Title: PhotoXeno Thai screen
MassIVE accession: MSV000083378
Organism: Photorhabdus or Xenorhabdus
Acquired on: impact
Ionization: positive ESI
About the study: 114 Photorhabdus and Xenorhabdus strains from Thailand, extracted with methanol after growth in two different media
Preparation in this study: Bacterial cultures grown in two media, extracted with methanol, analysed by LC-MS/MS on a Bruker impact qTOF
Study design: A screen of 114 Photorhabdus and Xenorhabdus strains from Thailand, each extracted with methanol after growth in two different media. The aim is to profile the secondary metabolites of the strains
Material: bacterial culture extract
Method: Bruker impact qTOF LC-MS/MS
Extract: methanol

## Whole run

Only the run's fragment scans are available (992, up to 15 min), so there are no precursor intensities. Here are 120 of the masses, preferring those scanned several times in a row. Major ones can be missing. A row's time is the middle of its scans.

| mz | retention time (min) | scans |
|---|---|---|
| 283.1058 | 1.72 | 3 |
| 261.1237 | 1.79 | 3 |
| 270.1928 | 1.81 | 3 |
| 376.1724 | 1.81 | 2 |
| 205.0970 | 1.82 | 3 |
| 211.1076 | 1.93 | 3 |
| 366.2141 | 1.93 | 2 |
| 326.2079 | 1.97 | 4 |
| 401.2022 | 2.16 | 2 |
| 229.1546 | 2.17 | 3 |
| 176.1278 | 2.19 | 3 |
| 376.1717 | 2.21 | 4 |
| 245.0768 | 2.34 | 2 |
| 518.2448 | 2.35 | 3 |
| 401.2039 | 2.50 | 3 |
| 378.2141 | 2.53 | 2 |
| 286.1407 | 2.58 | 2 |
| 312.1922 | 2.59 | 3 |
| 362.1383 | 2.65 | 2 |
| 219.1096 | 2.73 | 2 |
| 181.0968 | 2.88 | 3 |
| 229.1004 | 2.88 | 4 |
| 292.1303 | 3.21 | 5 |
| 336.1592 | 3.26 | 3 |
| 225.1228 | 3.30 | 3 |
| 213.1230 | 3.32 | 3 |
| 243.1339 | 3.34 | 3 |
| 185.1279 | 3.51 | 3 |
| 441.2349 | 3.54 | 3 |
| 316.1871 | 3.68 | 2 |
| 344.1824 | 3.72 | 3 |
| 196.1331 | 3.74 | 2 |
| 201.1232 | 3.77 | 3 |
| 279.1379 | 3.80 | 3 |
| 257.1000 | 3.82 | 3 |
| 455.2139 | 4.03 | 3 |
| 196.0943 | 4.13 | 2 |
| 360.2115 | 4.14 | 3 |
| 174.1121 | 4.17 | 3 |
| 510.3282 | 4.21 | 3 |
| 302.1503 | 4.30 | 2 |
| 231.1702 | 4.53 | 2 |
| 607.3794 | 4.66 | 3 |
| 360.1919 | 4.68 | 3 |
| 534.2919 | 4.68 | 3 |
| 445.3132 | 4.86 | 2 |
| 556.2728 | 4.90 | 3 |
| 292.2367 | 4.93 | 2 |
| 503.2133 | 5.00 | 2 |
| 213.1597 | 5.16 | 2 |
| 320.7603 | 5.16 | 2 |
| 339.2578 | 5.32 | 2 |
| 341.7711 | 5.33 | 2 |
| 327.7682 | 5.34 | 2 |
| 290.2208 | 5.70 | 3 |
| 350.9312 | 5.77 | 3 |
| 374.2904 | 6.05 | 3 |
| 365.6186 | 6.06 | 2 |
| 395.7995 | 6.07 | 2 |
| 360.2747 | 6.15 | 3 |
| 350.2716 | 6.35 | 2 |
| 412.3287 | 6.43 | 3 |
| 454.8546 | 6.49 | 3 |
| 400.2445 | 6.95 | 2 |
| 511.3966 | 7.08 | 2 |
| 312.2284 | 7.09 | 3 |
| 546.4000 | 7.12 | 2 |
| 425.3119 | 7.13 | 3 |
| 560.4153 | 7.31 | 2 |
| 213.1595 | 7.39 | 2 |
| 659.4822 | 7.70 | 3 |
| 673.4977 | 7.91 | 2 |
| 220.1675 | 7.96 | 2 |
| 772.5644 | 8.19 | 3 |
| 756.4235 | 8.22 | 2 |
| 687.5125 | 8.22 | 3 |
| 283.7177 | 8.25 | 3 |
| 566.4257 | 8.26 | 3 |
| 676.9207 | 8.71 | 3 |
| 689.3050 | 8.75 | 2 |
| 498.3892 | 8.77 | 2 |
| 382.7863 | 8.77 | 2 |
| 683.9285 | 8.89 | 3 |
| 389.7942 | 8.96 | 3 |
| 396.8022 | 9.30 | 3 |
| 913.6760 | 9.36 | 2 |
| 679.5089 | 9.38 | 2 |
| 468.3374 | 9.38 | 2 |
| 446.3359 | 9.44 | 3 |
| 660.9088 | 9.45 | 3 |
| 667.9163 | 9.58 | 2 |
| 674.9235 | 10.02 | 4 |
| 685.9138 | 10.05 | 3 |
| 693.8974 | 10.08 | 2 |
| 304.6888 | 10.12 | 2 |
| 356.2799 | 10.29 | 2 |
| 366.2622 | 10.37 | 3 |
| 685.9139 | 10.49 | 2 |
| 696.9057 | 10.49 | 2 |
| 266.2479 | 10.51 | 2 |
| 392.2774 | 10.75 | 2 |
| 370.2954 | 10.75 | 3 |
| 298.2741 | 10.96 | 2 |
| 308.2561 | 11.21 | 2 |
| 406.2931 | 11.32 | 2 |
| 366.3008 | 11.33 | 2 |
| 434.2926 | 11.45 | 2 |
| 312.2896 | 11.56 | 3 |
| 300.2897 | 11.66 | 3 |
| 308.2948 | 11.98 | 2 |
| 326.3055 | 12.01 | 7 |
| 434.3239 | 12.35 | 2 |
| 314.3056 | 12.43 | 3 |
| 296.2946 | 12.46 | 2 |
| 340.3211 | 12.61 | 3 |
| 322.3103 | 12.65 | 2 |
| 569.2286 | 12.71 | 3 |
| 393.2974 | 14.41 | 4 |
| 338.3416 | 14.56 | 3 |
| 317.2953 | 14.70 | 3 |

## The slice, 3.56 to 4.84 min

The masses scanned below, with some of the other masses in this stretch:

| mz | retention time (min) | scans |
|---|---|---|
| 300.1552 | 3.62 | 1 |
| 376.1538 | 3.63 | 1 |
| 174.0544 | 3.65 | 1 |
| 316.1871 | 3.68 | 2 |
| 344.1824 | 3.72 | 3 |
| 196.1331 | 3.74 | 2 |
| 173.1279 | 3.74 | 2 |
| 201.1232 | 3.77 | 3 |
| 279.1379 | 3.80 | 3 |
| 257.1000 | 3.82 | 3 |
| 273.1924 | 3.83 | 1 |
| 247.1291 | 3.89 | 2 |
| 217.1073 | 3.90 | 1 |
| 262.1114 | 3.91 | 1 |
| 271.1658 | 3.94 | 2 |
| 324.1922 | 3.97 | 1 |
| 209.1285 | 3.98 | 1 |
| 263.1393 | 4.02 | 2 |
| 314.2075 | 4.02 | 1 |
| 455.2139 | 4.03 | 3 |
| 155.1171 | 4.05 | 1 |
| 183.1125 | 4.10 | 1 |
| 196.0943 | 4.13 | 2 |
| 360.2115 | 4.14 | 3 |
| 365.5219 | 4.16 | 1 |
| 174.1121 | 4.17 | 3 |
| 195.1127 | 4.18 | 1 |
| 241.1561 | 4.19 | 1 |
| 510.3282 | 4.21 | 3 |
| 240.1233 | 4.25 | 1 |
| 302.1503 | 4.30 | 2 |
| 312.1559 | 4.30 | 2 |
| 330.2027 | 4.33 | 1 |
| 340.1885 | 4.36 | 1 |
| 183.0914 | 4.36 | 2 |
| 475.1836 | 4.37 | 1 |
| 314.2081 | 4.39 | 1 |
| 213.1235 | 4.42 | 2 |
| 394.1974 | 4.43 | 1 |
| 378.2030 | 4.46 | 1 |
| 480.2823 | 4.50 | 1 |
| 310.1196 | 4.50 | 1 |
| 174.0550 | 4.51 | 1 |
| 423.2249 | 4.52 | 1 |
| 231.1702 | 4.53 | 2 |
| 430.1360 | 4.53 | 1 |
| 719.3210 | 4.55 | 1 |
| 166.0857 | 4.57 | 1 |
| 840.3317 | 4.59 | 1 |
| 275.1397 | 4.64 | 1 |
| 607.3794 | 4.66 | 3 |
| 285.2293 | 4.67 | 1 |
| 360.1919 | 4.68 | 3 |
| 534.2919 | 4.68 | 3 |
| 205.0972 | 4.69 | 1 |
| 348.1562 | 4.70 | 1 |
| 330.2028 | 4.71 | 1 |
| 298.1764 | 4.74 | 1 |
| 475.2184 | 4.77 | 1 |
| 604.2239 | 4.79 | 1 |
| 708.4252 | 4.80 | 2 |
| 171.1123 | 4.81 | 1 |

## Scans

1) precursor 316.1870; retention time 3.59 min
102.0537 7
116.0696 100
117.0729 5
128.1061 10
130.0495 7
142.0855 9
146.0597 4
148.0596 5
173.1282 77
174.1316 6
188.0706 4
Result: Tentatively Leu-Ser-Pro, CC(C)CC(N)C(=O)NC(CO)C(=O)N1CCCC1C(=O)O or a related isomer (C14H25N3O5, [M+H]+). (p = 0.51).
Peaks: 102.0537 C4H8NO2+; 116.0696 C5H10NO2+; 128.1061 C7H14NO+; 130.0495 C5H8NO3+; 142.0855 C7H12NO2+; 148.0596 C5H10NO4+; 173.1282 C8H17N2O2+; 188.0706 C11H10NO2+

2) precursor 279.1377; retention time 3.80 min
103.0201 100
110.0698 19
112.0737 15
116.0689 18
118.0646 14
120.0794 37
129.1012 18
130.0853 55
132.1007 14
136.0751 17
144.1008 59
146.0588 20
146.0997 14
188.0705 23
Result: Ranked ion formulas (unconfirmed): C11H23N2O4S+ 0.19. By mass alone: 116.0689 C5H10NO2+.

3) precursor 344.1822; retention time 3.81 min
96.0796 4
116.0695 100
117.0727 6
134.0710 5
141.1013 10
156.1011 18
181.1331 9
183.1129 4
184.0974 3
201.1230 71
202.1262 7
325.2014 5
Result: C15H26N3O6+; most likely C15H25N3O6 as [M+H]+. No structure assigned. (p = 0.85). Likely class: Carboxylic acids and derivatives.
Ranked candidates for C15H25N3O6 [M+H]+: 28% Asp-Ile-Pro, CCC(C)C(NC(=O)C(N)CC(=O)O)C(=O)N1CCCC1C(=O)O; 5% Asp-Leu-Pro, CC(C)CC(NC(=O)C(N)CC(=O)O)C(=O)N1CCCC1C(=O)O; 67% something else
Peaks: 116.0695 C5H10NO2+; 134.0710 C7H8N3+; 141.1013 C7H13N2O+; 156.1011 C8H14NO2+; 181.1331 C10H17N2O+; 183.1129 C9H15N2O2+; 201.1230 C9H17N2O3+

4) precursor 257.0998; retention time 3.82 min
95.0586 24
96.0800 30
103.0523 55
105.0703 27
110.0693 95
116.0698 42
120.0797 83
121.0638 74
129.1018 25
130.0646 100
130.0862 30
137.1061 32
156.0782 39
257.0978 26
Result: By mass alone: 116.0698 C5H10NO2+.

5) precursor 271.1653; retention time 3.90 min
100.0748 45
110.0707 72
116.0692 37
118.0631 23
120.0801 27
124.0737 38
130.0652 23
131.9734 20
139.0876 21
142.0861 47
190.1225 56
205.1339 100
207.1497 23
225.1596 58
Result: Ranked ion formulas (unconfirmed): C13H23N2O4+ 0.54. If right, neutral C13H22N2O4, [M+H]+. Assuming C13H23N2O4+: peaks explained: 225.1596 C12H21N2O2+, 207.1497 C12H19N2O+, 205.1339 C12H17N2O+, 190.1225 C12H16NO+, 142.0861 C7H12NO2+, 139.0876 C7H11N2O+, 130.0652 C9H8N+, 124.0737 C7H10NO+, 120.0801 C8H10N+, 118.0631 C8H8N+, 116.0692 C5H10NO2+, 100.0748 C5H10NO+. Neutral losses: CH2O2 to 225.1596, CH2O2 + H2O to 207.1497.

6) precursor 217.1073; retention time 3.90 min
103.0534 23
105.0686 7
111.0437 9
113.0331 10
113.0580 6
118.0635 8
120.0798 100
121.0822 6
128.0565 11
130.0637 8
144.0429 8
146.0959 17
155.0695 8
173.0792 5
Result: Tentative composition C11H13N4O+. (p = 0.51).
Peaks: 103.0534 C8H7+; 105.0686 C8H9+; 118.0635 C8H8N+; 120.0798 C8H10N+; 130.0637 C9H8N+; 144.0429 C9H6NO+; 146.0959 C10H12N+; 173.0792 C9H9N4+

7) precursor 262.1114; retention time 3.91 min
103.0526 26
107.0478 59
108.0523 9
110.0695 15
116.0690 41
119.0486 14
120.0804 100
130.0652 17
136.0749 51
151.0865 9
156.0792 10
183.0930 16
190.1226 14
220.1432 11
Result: By mass alone: 116.0690 C5H10NO2+.

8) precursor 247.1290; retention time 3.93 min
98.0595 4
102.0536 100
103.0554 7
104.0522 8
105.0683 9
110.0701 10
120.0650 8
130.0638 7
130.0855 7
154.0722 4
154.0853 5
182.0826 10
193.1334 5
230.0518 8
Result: By mass alone: 102.0536 C4H8NO2+.

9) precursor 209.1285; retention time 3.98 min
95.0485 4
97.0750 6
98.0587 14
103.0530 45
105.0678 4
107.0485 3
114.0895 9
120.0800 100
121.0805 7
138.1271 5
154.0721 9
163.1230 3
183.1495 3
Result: Tentative composition C11H17N2O2+. (p = 0.70).
Peaks: 95.0485 C6H7O+; 97.0750 C5H9N2+; 98.0587 C5H8NO+; 103.0530 C8H7+; 105.0678 C8H9+; 114.0895 C6H12NO+; 120.0800 C8H10N+; 138.1271 C9H16N+

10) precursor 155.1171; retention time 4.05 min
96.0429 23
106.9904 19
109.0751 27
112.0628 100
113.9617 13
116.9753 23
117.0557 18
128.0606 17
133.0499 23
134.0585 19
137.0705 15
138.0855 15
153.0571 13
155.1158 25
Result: Tentative composition C8H15N2O+. Some main peaks are unassigned, so the spectrum may be mixed.

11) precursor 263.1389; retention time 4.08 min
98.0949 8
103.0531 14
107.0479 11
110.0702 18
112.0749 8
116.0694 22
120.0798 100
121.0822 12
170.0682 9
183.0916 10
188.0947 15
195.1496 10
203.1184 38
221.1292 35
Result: Tentative composition C14H19N2O3+. (p = 0.59). Likely class: Carboxylic acids and derivatives.
Peaks: 98.0949 C6H12N+; 103.0531 C8H7+; 107.0479 C7H7O+; 112.0749 C6H10NO+; 116.0694 C5H10NO2+; 120.0798 C8H10N+; 183.0916 C12H11N2+; 203.1184 C12H15N2O+; 221.1292 C12H17N2O2+

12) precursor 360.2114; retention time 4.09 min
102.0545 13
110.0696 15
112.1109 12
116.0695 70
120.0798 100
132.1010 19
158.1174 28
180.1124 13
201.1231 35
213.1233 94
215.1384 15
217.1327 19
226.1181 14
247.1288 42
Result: Ranked ion formulas (unconfirmed): C16H30N3O6+ 0.13. By mass alone: 116.0695 C5H10NO2+, 112.1109 C7H14N+, 102.0545 C4H8NO2+.

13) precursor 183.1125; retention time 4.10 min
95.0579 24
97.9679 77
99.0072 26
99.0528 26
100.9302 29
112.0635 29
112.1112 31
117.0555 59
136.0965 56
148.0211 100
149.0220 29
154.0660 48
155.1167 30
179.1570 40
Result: Neutral losses: CO to 155.1167. By mass alone: 112.1112 C7H14N+.

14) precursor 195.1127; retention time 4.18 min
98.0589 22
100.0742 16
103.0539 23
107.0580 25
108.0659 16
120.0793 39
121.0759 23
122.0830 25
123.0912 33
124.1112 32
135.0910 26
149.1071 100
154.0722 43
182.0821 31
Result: C10H15N2O2+; most likely C10H14N2O2 as [M+H]+. No structure assigned. (p = 0.81).
Ranked candidates for C10H14N2O2 [M+H]+: 11% 3-ethyl-4-(1H-imidazol-5-ylmethyl)oxolan-2-one, CCC1C(=O)OCC1Cc1cnc[nH]1; 8% CNc1ccc(NC(=O)C(C)O)cc1 (in silico); 81% something else
Peaks: 98.0589 C5H8NO+; 100.0742 C5H10NO+; 103.0539 C8H7+; 107.0580 C6H7N2+; 120.0793 C8H10N+; 121.0759 C7H9N2+; 123.0912 C7H11N2+; 124.1112 C8H14N+; 135.0910 C8H11N2+; 149.1071 C9H13N2+

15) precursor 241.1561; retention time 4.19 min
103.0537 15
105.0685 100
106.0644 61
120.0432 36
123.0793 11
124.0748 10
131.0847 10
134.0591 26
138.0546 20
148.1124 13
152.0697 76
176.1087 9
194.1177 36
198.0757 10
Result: No annotation.

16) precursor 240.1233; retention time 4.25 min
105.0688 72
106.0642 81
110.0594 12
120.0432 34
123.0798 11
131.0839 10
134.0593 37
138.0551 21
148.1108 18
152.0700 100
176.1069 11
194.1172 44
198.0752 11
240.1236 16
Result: Tentative composition C12H18NO4+. (p = 0.65).
Peaks: 105.0688 C8H9+; 106.0642 C7H8N+; 110.0594 C6H8NO+; 120.0432 C7H6NO+; 123.0798 C8H11O+; 131.0839 C10H11+; 134.0593 C8H8NO+; 138.0551 C7H8NO2+; 148.1108 C10H14N+; 152.0700 C8H10NO2+; 176.1069 C11H14NO+; 194.1172 C11H16NO2+; 198.0752 C9H12NO4+; 240.1236 C12H18NO4+ precursor

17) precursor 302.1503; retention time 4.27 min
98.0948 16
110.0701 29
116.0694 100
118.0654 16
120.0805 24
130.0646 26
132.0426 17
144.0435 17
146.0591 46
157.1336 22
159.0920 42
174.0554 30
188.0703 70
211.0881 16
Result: Tentatively trp-pro, NC(Cc1c[nH]c2ccccc12)C(=O)N1CCCC1C(=O)O or a related isomer (C16H19N3O3, [M+H]+). This scan alone may not settle the call. (p = 0.52).
Peaks: 98.0948 C6H12N+; 110.0701 C5H8N3+; 116.0694 C5H10NO2+; 118.0654 C8H8N+; 120.0805 C8H10N+; 130.0646 C9H8N+; 132.0426 C8H6NO+; 144.0435 C9H6NO+; 146.0591 C9H8NO+; 159.0920 C10H11N2+; 174.0554 C10H8NO2+; 188.0703 C11H10NO2+

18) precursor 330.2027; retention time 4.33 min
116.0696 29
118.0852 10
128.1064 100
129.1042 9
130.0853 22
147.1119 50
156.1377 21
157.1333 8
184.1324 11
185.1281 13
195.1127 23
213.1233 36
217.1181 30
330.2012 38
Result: Tentative composition C15H28N3O5+. (p = 0.77).
Peaks: 116.0696 C5H10NO2+; 118.0852 C5H12NO2+; 128.1064 C7H14NO+; 130.0853 C6H12NO2+; 147.1119 C6H15N2O2+; 156.1377 C9H18NO+; 157.1333 C8H17N2O+; 184.1324 C10H18NO2+; 185.1281 C9H17N2O2+; 195.1127 C10H15N2O2+; 213.1233 C10H17N2O3+; 217.1181 C9H17N2O4+; 330.2012 C15H28N3O5+ precursor

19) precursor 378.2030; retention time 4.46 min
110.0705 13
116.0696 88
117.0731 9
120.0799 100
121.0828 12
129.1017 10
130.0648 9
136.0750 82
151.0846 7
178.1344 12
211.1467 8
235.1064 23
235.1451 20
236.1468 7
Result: Tentatively Tyr-Val-Pro, CC(C)C(NC(=O)C(N)Cc1ccc(O)cc1)C(=O)N1CCCC1C(=O)O or a related isomer (C19H27N3O5, [M+H]+). (p = 0.51). Likely class: Carboxylic acids and derivatives.
Ranked candidates for C19H27N3O5 [M+H]+: 17% Tyr-Val-Pro, CC(C)C(NC(=O)C(N)Cc1ccc(O)cc1)C(=O)N1CCCC1C(=O)O; 5% Val-Tyr-Pro, CC(C)C(N)C(=O)NC(Cc1ccc(O)cc1)C(=O)N1CCCC1C(=O)O; 78% something else
Peaks: 110.0705 C5H8N3+; 116.0696 C5H10NO2+; 120.0799 C8H10N+; 130.0648 C9H8N+; 136.0750 C8H10NO+; 151.0846 C8H11N2O+; 211.1467 C16H19+; 235.1064 C12H15N2O3+

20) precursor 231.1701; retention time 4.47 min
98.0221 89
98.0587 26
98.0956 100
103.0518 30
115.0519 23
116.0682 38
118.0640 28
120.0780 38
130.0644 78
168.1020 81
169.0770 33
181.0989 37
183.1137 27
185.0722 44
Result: Ranked ion formulas (unconfirmed): C11H23N2O3+ 0.09. By mass alone: 116.0682 C5H10NO2+, 98.0956 C6H12N+.

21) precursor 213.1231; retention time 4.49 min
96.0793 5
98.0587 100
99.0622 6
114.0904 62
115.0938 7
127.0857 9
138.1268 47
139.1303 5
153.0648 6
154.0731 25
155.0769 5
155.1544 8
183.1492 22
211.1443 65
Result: C10H17N2O3+; most likely C10H16N2O3 as [M+H]+. No structure assigned. (p = 0.74).
Peaks: 96.0793 C6H10N+; 98.0587 C5H8NO+; 114.0904 C6H12NO+; 127.0857 C6H11N2O+; 138.1268 C9H16N+; 153.0648 C7H9N2O2+

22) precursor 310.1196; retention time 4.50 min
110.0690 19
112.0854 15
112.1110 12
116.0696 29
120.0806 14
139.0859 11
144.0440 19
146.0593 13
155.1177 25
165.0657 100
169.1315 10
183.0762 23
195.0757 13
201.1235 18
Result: Ranked ion formulas (unconfirmed): C14H20N3O3S+ 0.27. By mass alone: 116.0696 C5H10NO2+, 112.1110 C7H14N+.

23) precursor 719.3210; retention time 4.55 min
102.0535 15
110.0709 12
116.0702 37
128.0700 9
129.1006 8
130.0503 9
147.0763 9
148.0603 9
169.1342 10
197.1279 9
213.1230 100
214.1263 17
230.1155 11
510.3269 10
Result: By mass alone: 116.0702 C5H10NO2+, 102.0535 C4H8NO2+.

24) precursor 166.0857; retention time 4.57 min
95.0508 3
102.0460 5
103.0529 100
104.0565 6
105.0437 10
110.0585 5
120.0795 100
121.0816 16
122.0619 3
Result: Likely Phenylalanine, NC(Cc1ccccc1)C(=O)O (C9H11NO2, [M+H]+). (p = 0.88). Likely class: Carboxylic acids and derivatives.
Ranked candidates for C9H11NO2 [M+H]+: 88% Phenylalanine, NC(Cc1ccccc1)C(=O)O; 12% something else
Peaks: 103.0529 C8H7+; 110.0585 C6H8NO+; 120.0795 C8H10N+ phenylalanine immonium

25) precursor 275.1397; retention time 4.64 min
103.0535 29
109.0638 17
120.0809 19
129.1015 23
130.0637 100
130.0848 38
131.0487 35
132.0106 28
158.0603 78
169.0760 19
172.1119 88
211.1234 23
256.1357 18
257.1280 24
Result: Ranked ion formulas (unconfirmed): C15H19N2O3+ 0.50. Neutral losses: H2O to 257.1280, CH2O2 + H2O to 211.1234.

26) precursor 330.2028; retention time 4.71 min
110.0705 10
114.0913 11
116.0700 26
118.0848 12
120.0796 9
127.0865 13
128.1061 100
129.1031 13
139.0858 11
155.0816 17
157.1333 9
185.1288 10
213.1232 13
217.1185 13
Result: Tentative composition C15H28N3O5+. This scan alone may not settle the call. (p = 0.72).
Peaks: 110.0705 C5H8N3+; 114.0913 C6H12NO+; 116.0700 C5H10NO2+; 118.0848 C5H12NO2+; 120.0796 C8H10N+; 127.0865 C6H11N2O+; 128.1061 C7H14NO+; 139.0858 C7H11N2O+; 155.0816 C7H11N2O2+; 157.1333 C8H17N2O+; 185.1288 C9H17N2O2+; 213.1232 C10H17N2O3+

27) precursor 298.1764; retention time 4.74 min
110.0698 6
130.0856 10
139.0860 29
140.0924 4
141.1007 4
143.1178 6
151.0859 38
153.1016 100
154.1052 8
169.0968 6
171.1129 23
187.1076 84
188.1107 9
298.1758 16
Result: Ranked ion formulas (unconfirmed): C11H28N3O4S+ 0.54; C14H24N3O4+ 0.09. If right, neutral C11H27N3O4S, [M+H]+. Assuming C11H28N3O4S+: peaks explained: 187.1076 C8H15N2O3+, 171.1129 C8H15N2O2+, 169.0968 C8H13N2O2+, 153.1016 C8H13N2O+, 151.0859 C8H11N2O+, 143.1178 C7H15N2O+, 141.1007 C7H13N2O+, 139.0860 C7H11N2O+, 130.0856 C6H12NO2+, 110.0698 C5H8N3+.

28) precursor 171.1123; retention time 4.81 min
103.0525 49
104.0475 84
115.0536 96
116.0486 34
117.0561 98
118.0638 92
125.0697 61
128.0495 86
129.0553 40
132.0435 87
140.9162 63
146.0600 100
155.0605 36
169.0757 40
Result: Tentative composition C8H15N2O2+. This scan alone may not settle the call. Some main peaks are unassigned, so the spectrum may be mixed.

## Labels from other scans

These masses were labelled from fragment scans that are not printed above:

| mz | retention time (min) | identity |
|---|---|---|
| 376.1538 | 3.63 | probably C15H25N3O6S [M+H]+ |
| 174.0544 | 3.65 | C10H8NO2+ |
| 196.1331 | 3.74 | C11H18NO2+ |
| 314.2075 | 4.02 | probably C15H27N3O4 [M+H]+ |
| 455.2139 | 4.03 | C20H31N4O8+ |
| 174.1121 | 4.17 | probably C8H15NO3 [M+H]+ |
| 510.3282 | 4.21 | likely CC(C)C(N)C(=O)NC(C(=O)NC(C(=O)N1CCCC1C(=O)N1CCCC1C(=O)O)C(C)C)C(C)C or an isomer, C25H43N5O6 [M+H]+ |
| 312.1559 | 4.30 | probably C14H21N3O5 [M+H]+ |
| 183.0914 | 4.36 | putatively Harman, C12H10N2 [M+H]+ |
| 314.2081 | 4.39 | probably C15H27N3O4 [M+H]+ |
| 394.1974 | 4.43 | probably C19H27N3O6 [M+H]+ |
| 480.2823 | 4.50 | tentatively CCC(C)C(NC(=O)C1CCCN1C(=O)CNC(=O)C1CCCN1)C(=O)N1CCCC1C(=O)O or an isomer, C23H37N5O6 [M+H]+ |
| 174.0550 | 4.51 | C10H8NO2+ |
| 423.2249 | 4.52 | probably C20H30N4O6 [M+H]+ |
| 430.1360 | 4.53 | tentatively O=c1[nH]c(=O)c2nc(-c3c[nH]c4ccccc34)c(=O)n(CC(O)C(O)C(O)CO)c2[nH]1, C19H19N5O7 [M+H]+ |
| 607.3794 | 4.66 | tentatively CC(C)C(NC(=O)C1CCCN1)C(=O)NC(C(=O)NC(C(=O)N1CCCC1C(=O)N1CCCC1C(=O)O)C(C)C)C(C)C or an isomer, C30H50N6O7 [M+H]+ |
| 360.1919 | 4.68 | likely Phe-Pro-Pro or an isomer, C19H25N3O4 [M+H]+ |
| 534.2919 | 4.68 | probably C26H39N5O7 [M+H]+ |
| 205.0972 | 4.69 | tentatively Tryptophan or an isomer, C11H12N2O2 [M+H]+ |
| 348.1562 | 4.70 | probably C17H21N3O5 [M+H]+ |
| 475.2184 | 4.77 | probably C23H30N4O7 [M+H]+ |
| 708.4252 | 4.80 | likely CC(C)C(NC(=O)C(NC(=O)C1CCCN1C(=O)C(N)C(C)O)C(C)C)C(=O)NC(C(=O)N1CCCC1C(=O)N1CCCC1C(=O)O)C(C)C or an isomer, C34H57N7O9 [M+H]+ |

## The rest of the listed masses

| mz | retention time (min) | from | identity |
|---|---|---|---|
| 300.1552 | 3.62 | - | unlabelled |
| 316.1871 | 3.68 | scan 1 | tentatively Leu-Ser-Pro or an isomer, C14H25N3O5 [M+H]+ |
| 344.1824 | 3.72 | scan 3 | probably C15H25N3O6 [M+H]+ |
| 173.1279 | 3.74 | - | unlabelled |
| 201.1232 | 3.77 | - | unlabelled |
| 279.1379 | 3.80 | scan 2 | unlabelled |
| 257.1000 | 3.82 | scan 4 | unlabelled |
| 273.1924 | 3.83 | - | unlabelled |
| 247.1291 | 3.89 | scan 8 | unlabelled |
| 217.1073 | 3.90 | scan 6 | tentatively C11H13N4O+ |
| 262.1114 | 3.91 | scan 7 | unlabelled |
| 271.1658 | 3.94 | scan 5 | unlabelled |
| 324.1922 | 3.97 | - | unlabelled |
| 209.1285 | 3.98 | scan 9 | tentatively C11H17N2O2+ |
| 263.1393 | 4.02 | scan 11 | tentatively C14H19N2O3+ |
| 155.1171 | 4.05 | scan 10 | tentatively C8H15N2O+ (the spectrum may be mixed) |
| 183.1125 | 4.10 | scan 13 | unlabelled |
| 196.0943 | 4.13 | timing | probably [M+Na]+ of the molecule that gives 174.1121 (C8H15NO3) |
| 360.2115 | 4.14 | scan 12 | unlabelled |
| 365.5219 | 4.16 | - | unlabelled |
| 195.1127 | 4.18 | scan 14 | probably C10H14N2O2 [M+H]+ |
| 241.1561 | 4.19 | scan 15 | unlabelled |
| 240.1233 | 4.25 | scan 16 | tentatively C12H18NO4+ |
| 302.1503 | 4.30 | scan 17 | tentatively trp-pro or an isomer, C16H19N3O3 [M+H]+ |
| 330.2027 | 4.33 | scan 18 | tentatively C15H28N3O5+ |
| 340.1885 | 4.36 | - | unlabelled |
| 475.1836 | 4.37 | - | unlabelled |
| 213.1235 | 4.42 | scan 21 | probably C10H16N2O3 [M+H]+ |
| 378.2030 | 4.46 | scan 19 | tentatively Tyr-Val-Pro or an isomer, C19H27N3O5 [M+H]+ |
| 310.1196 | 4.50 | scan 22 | unlabelled |
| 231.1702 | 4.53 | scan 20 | unlabelled |
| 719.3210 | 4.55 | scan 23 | unlabelled |
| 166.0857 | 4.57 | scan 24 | likely Phenylalanine, C9H11NO2 [M+H]+ |
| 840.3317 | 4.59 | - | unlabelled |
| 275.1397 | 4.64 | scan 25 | unlabelled |
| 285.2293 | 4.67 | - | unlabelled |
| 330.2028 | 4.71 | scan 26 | tentatively C15H28N3O5+ |
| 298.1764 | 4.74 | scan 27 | unlabelled |
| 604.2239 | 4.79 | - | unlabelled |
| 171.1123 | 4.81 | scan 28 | tentatively C8H15N2O2+ (the spectrum may be mixed) |

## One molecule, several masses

- At 4.17 min, 2 masses probably come from one molecule, C8H15NO3: 174.1121 [M+H]+ and 196.0943 [M+Na]+.